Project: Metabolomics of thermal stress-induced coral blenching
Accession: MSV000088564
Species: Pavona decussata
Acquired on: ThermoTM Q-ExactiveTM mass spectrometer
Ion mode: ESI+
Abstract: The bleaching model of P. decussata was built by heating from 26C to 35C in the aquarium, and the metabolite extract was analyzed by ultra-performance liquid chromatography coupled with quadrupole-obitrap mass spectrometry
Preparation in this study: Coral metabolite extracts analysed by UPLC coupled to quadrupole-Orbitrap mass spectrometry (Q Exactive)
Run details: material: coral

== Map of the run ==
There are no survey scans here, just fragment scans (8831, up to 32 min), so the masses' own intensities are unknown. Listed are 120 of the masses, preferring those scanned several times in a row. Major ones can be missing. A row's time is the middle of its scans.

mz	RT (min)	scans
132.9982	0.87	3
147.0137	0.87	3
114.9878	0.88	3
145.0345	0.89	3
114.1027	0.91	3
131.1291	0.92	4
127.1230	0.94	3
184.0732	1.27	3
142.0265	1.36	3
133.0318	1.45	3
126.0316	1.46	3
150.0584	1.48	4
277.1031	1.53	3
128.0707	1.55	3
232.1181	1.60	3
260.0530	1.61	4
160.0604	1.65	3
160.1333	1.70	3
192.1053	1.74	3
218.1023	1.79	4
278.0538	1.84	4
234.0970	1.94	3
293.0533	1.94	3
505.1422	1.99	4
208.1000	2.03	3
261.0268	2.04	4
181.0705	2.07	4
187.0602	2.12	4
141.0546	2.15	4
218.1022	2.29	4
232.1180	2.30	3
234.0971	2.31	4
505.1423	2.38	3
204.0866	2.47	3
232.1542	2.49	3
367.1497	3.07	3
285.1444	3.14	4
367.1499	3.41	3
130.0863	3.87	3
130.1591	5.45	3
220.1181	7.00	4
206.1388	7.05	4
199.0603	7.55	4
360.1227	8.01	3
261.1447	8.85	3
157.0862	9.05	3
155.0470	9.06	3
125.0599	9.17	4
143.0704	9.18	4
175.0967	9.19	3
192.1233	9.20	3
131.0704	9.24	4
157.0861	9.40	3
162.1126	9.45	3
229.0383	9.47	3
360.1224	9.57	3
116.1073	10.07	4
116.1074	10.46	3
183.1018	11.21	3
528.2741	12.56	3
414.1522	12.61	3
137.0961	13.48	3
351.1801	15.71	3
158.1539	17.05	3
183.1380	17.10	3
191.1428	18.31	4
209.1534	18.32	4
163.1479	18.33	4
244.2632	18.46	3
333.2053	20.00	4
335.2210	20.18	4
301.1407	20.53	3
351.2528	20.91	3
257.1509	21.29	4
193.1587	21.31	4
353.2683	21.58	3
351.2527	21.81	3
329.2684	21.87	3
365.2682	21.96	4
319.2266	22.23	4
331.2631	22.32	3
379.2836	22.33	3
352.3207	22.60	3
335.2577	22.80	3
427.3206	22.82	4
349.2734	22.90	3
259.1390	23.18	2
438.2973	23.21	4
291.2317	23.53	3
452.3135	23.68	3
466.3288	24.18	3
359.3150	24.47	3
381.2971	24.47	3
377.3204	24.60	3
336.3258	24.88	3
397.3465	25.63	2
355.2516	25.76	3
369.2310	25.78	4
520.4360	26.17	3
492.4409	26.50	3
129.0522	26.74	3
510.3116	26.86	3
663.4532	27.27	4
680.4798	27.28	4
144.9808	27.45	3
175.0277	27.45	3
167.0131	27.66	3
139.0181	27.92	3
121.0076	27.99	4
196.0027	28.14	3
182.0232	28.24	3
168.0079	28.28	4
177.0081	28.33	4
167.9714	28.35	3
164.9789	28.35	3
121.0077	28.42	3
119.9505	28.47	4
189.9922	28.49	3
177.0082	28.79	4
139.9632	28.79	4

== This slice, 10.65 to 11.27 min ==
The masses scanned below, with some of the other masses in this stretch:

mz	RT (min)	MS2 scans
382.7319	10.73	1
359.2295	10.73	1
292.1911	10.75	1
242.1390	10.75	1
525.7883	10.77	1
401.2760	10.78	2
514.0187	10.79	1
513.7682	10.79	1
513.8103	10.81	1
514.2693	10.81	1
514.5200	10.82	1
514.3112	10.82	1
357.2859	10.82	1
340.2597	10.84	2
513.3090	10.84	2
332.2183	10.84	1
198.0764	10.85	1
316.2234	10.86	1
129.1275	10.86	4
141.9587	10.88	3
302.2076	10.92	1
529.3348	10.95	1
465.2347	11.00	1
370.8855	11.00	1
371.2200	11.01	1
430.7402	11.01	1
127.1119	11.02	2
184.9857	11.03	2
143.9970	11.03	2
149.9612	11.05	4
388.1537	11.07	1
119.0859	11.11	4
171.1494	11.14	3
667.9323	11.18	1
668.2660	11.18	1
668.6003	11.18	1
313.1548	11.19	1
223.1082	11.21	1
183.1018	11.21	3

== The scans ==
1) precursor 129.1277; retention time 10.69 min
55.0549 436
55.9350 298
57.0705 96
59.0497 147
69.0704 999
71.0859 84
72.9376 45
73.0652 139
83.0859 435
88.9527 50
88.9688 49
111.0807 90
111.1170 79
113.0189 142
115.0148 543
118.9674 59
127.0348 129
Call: Likely formula C8H16O ([M+H]+, ion C8H17O+).
Possible structures for C8H16O [M+H]+ (probability): 1-Octen-3-ol, C=CC(O)CCCCC (44%) | something else (56%)

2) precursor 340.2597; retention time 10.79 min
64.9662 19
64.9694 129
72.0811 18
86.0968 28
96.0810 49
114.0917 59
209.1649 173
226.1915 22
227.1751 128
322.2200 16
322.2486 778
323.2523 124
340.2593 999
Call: Composition C18H34N3O3+; not identified further.

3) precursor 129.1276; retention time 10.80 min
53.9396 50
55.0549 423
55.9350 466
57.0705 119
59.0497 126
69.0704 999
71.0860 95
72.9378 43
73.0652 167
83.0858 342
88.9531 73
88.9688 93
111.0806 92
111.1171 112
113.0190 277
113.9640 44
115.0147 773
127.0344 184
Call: Peaks explained: 69.0704 C5H9+, 55.0549 C4H7+. Likely formula C8H16O ([M+H]+, ion C8H17O+).
Possible structures for C8H16O [M+H]+ (probability): 1-Octen-3-ol, C=CC(O)CCCCC (44%) | something else (56%)

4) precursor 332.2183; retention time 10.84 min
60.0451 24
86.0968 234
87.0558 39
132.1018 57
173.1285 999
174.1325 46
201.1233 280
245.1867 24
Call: Fragments: 201.1233 C9H17N2O3+, 173.1285 C8H17N2O2+, 86.0968 C5H12N+. Likely formula C15H29N3O5 ([M+H]+, ion C15H30N3O5+). Class: Carboxylic acids and derivatives.
Possible structures for C15H29N3O5 [M+H]+ (probability): Ser-Ile-Ile, CCC(C)C(NC(=O)C(NC(=O)C(N)CO)C(C)CC)C(=O)O (16%) | Ser-Ile-Leu, CCC(C)C(NC(=O)C(N)CO)C(=O)NC(CC(C)C)C(=O)O (10%) | Ser-Leu-Leu, CC(C)CC(NC(=O)C(CC(C)C)NC(=O)C(N)CO)C(=O)O (4%) | Ser-Leu-Ile, CCC(C)C(NC(=O)C(CC(C)C)NC(=O)C(N)CO)C(=O)O (4%) | something else (66%)

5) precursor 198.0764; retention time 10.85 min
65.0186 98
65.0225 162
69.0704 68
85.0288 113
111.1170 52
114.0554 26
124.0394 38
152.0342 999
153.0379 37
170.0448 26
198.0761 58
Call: Peaks explained: 152.0342 C7H6NO3+, 85.0288 C4H5O2+, 69.0704 C5H9+, 65.0225 CH5O3+. Likely formula C9H11NO4 ([M+H]+, ion C9H12NO4+).

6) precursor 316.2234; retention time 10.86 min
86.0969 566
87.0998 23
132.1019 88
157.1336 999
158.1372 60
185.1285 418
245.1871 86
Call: Assigned product ions: 185.1285 C9H17N2O2+, 157.1336 C8H17N2O+, 86.0969 C5H12N+. Likely formula C15H29N3O4 ([M+H]+, ion C15H30N3O4+).
Possible structures for C15H29N3O4 [M+H]+ (probability): Ala-Ile-Ile, CCC(C)C(NC(=O)C(NC(=O)C(C)N)C(C)CC)C(=O)O (8%) | Ala-Ile-Leu, CCC(C)C(NC(=O)C(C)N)C(=O)NC(CC(C)C)C(=O)O (6%) | Ala-Leu-Ile, CCC(C)C(NC(=O)C(CC(C)C)NC(=O)C(C)N)C(=O)O (5%) | Ala-Leu-Leu, CC(C)CC(NC(=O)C(CC(C)C)NC(=O)C(C)N)C(=O)O (3%) | something else (78%)

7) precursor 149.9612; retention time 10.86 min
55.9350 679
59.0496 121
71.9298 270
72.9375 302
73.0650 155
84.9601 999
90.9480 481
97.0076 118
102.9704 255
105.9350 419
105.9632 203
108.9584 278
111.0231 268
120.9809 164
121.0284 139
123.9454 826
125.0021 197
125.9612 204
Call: Likely inorganic or metal-containing ion.

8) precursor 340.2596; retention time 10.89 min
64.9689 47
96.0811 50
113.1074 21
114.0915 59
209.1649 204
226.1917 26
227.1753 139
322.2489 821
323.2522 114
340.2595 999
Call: Assigned product ions: 322.2489 C18H32N3O2+, 227.1753 C12H23N2O2+, 209.1649 C12H21N2O+, 114.0915 C6H12NO+. [M+H]+ of C18H33N3O3, probably O=C1CCCCCNC(=O)CCCCCNC(=O)CCCCCN1.
Possible structures for C18H33N3O3 [M+H]+ (probability): O=C1CCCCCNC(=O)CCCCCNC(=O)CCCCCN1 (75%) | something else (25%)

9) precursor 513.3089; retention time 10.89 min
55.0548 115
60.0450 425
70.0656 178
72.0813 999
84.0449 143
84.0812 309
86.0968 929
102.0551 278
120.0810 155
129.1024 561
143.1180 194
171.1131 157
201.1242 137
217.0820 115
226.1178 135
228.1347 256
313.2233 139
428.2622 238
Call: Small ions: 129.1024 C6H13N2O+, 86.0968 C5H12N+, 84.0812 C5H10N+, 72.0813 C4H10N+, 60.0450 C2H6NO+.

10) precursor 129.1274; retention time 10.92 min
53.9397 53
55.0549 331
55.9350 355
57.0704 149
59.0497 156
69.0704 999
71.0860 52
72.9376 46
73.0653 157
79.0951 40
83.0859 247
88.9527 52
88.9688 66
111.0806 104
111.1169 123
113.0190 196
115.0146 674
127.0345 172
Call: Assigned product ions: 83.0859 C6H11+, 73.0653 C4H9O+, 69.0704 C5H9+, 59.0497 C3H7O+, 57.0704 C4H9+, 55.0549 C4H7+. Likely formula C8H16O ([M+H]+, ion C8H17O+).
Possible structures for C8H16O [M+H]+ (probability): 1-Octen-3-ol, C=CC(O)CCCCC (44%) | something else (56%)

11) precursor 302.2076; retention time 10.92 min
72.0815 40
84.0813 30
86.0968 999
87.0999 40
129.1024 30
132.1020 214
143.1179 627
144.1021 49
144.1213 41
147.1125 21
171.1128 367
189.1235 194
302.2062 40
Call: Assigned ions: 171.1128 C8H15N2O2+, 143.1179 C7H15N2O+, 86.0968 C5H12N+. Likely formula C14H27N3O4 ([M+H]+, ion C14H28N3O4+).
Possible structures for C14H27N3O4 [M+H]+ (probability): Gly-Ile-Ile, CCC(C)C(NC(=O)C(NC(=O)CN)C(C)CC)C(=O)O (17%) | Gly-Leu-Ile, CCC(C)C(NC(=O)C(CC(C)C)NC(=O)CN)C(=O)O (5%) | Gly-Ile-Leu, CCC(C)C(NC(=O)CN)C(=O)NC(CC(C)C)C(=O)O (4%) | something else (74%)

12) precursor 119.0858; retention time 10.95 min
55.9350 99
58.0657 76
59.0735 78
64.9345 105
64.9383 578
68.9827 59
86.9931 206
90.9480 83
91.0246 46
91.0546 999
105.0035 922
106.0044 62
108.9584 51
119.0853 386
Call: Composition C9H11+; not identified further. May be an in-source fragment.

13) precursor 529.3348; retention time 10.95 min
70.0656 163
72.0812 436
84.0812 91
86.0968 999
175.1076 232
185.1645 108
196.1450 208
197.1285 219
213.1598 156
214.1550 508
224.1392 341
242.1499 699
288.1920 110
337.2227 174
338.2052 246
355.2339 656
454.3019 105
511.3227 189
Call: Likely formula C24H44N6O7 ([M+H]+, ion C24H45N6O7+).

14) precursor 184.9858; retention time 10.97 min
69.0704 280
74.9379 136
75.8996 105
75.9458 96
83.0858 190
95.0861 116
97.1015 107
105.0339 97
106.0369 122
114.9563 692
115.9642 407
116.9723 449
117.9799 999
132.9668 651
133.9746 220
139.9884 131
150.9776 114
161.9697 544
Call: Likely inorganic or metal-containing ion.

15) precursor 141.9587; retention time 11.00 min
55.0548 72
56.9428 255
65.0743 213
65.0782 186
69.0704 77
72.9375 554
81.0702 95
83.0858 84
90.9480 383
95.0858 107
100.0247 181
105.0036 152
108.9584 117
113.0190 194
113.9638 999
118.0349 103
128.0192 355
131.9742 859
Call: Reads as iron adduct ion (FeC3H4NO2+).

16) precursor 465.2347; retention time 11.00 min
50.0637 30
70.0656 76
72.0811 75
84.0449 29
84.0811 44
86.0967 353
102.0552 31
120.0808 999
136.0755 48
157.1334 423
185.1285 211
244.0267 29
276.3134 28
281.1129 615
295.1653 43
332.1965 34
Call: Likely formula C22H32N4O7 ([M+H]+, ion C22H33N4O7+).
Possible structures for C22H32N4O7 [M+H]+ (probability): CC(C)CC(NC(=O)C(C)N)C(=O)NC(CC(=O)O)C(=O)NC(Cc1ccccc1)C(=O)O (in silico) (14%) | CCC(C)C(NC(=O)C(C)N)C(=O)NC(CC(=O)O)C(=O)NC(Cc1ccccc1)C(=O)O (in silico) (3%) | something else (83%)

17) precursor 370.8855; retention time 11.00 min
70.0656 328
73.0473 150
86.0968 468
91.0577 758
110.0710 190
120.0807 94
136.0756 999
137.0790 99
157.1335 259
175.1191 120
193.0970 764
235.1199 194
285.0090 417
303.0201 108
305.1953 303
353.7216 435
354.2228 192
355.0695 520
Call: Small ions: 157.1335 C8H17N2O+, 136.0756 C8H10NO+, 110.0710 C5H8N3+, 86.0968 C5H12N+, 70.0656 C4H8N+.

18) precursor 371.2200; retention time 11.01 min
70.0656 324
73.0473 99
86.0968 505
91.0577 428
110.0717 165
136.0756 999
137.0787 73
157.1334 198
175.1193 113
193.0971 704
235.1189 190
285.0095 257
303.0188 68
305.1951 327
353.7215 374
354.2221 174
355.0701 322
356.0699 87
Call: Small ions: 136.0756 C8H10NO+, 110.0717 C5H8N3+, 86.0968 C5H12N+, 70.0656 C4H8N+.

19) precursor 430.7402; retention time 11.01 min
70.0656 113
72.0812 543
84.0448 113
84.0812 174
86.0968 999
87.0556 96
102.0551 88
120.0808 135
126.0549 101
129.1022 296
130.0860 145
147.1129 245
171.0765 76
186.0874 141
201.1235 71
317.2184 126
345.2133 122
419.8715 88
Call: Small ions: 147.1129 C6H15N2O2+, 129.1022 C6H13N2O+, 86.0968 C5H12N+, 84.0812 C5H10N+, 72.0812 C4H10N+.

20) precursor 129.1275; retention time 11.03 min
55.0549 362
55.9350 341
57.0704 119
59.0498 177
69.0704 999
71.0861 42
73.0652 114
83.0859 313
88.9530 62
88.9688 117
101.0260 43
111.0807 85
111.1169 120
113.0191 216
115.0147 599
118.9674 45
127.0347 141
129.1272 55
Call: Likely formula C8H16O ([M+H]+, ion C8H17O+).
Possible structures for C8H16O [M+H]+ (probability): 1-Octen-3-ol, C=CC(O)CCCCC (44%) | something else (56%)

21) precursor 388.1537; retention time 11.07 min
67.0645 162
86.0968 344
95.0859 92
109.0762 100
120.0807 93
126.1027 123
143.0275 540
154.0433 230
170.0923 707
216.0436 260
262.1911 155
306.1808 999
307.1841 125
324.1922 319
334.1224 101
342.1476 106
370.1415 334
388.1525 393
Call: Best ion formula, uncertain: C16H26N3O6S+.

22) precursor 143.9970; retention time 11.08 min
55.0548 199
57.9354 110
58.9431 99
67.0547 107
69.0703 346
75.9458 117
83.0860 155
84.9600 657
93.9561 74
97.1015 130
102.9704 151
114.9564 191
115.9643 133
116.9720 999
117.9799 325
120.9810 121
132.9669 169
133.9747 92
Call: Likely inorganic or metal-containing ion.

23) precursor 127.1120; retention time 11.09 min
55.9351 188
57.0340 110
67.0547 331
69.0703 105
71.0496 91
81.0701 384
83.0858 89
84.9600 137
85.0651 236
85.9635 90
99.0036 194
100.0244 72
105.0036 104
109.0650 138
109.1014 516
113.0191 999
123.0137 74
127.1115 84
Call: Fragment formulas: 109.1014 C8H13+, 81.0701 C6H9+. Likely formula C8H14O ([M+H]+, ion C8H15O+).

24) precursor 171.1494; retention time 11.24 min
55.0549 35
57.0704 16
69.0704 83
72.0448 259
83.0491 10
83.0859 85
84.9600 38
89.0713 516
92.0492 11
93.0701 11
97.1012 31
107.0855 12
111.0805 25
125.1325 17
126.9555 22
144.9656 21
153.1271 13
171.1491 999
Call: [M+H]+ of C9H18N2O; best candidate, uncertain: 3-Cyclohexyl-1,1-dimethylurea, CN(C)C(=O)NC1CCCCC1.
Possible structures for C9H18N2O [M+H]+ (probability): 3-Cyclohexyl-1,1-dimethylurea, CN(C)C(=O)NC1CCCCC1 (62%) | something else (38%)

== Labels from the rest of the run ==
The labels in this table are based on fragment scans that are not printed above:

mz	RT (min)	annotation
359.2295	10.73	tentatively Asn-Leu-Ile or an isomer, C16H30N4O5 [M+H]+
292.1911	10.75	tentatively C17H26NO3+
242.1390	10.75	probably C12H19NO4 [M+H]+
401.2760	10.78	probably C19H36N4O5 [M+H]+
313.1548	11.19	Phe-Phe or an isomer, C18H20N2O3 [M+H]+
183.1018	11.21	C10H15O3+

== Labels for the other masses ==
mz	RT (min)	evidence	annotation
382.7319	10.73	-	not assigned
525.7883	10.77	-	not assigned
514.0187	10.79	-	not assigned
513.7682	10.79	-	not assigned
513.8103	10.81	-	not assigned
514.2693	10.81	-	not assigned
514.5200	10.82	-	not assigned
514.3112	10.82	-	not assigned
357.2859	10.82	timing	probably [M+NH4]+ of the molecule that gives 340.2597 (likely O=C1CCCCCNC(=O)CCCCCNC(=O)CCCCCN1), usually a lab contaminant
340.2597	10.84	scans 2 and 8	likely O=C1CCCCCNC(=O)CCCCCNC(=O)CCCCCN1, C18H33N3O3 [M+H]+, usually a lab contaminant
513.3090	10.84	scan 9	not assigned
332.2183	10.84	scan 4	probably C15H29N3O5 [M+H]+
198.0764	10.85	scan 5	probably C9H11NO4 [M+H]+
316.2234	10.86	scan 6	probably C15H29N3O4 [M+H]+
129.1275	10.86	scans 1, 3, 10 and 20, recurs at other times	probably C8H16O [M+H]+ (perhaps background, or a peak's tail)
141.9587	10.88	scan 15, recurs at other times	probably an iron adduct ion (perhaps background, or a peak's tail)
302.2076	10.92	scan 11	probably C14H27N3O4 [M+H]+
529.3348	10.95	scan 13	probably C24H44N6O7 [M+H]+
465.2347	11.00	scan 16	probably C22H32N4O7 [M+H]+
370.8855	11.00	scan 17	not assigned
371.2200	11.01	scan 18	not assigned
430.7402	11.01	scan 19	not assigned
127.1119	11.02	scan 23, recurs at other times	probably C8H14O [M+H]+ (perhaps background, or a peak's tail)
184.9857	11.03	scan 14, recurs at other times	probably an inorganic or metal-containing ion (perhaps background, or a peak's tail)
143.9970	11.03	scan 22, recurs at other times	probably an inorganic or metal-containing ion (perhaps background, or a peak's tail)
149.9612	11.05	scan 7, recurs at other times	probably an inorganic or metal-containing ion (perhaps background, or a peak's tail)
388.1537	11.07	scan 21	tentatively C16H26N3O6S+
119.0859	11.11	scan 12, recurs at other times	probably C9H11+ (perhaps background, or a peak's tail)
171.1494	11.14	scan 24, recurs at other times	tentatively 3-Cyclohexyl-1,1-dimethylurea, C9H18N2O [M+H]+ (perhaps background, or a peak's tail)
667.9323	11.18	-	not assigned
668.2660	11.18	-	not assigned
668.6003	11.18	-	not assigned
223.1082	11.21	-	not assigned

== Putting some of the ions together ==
- At 10.84 min, 2 masses probably come from one molecule, likely O=C1CCCCCNC(=O)CCCCCNC(=O)CCCCCN1 (C18H33N3O3), usually a lab contaminant: 340.2597 [M+H]+ and 357.2859 [M+NH4]+.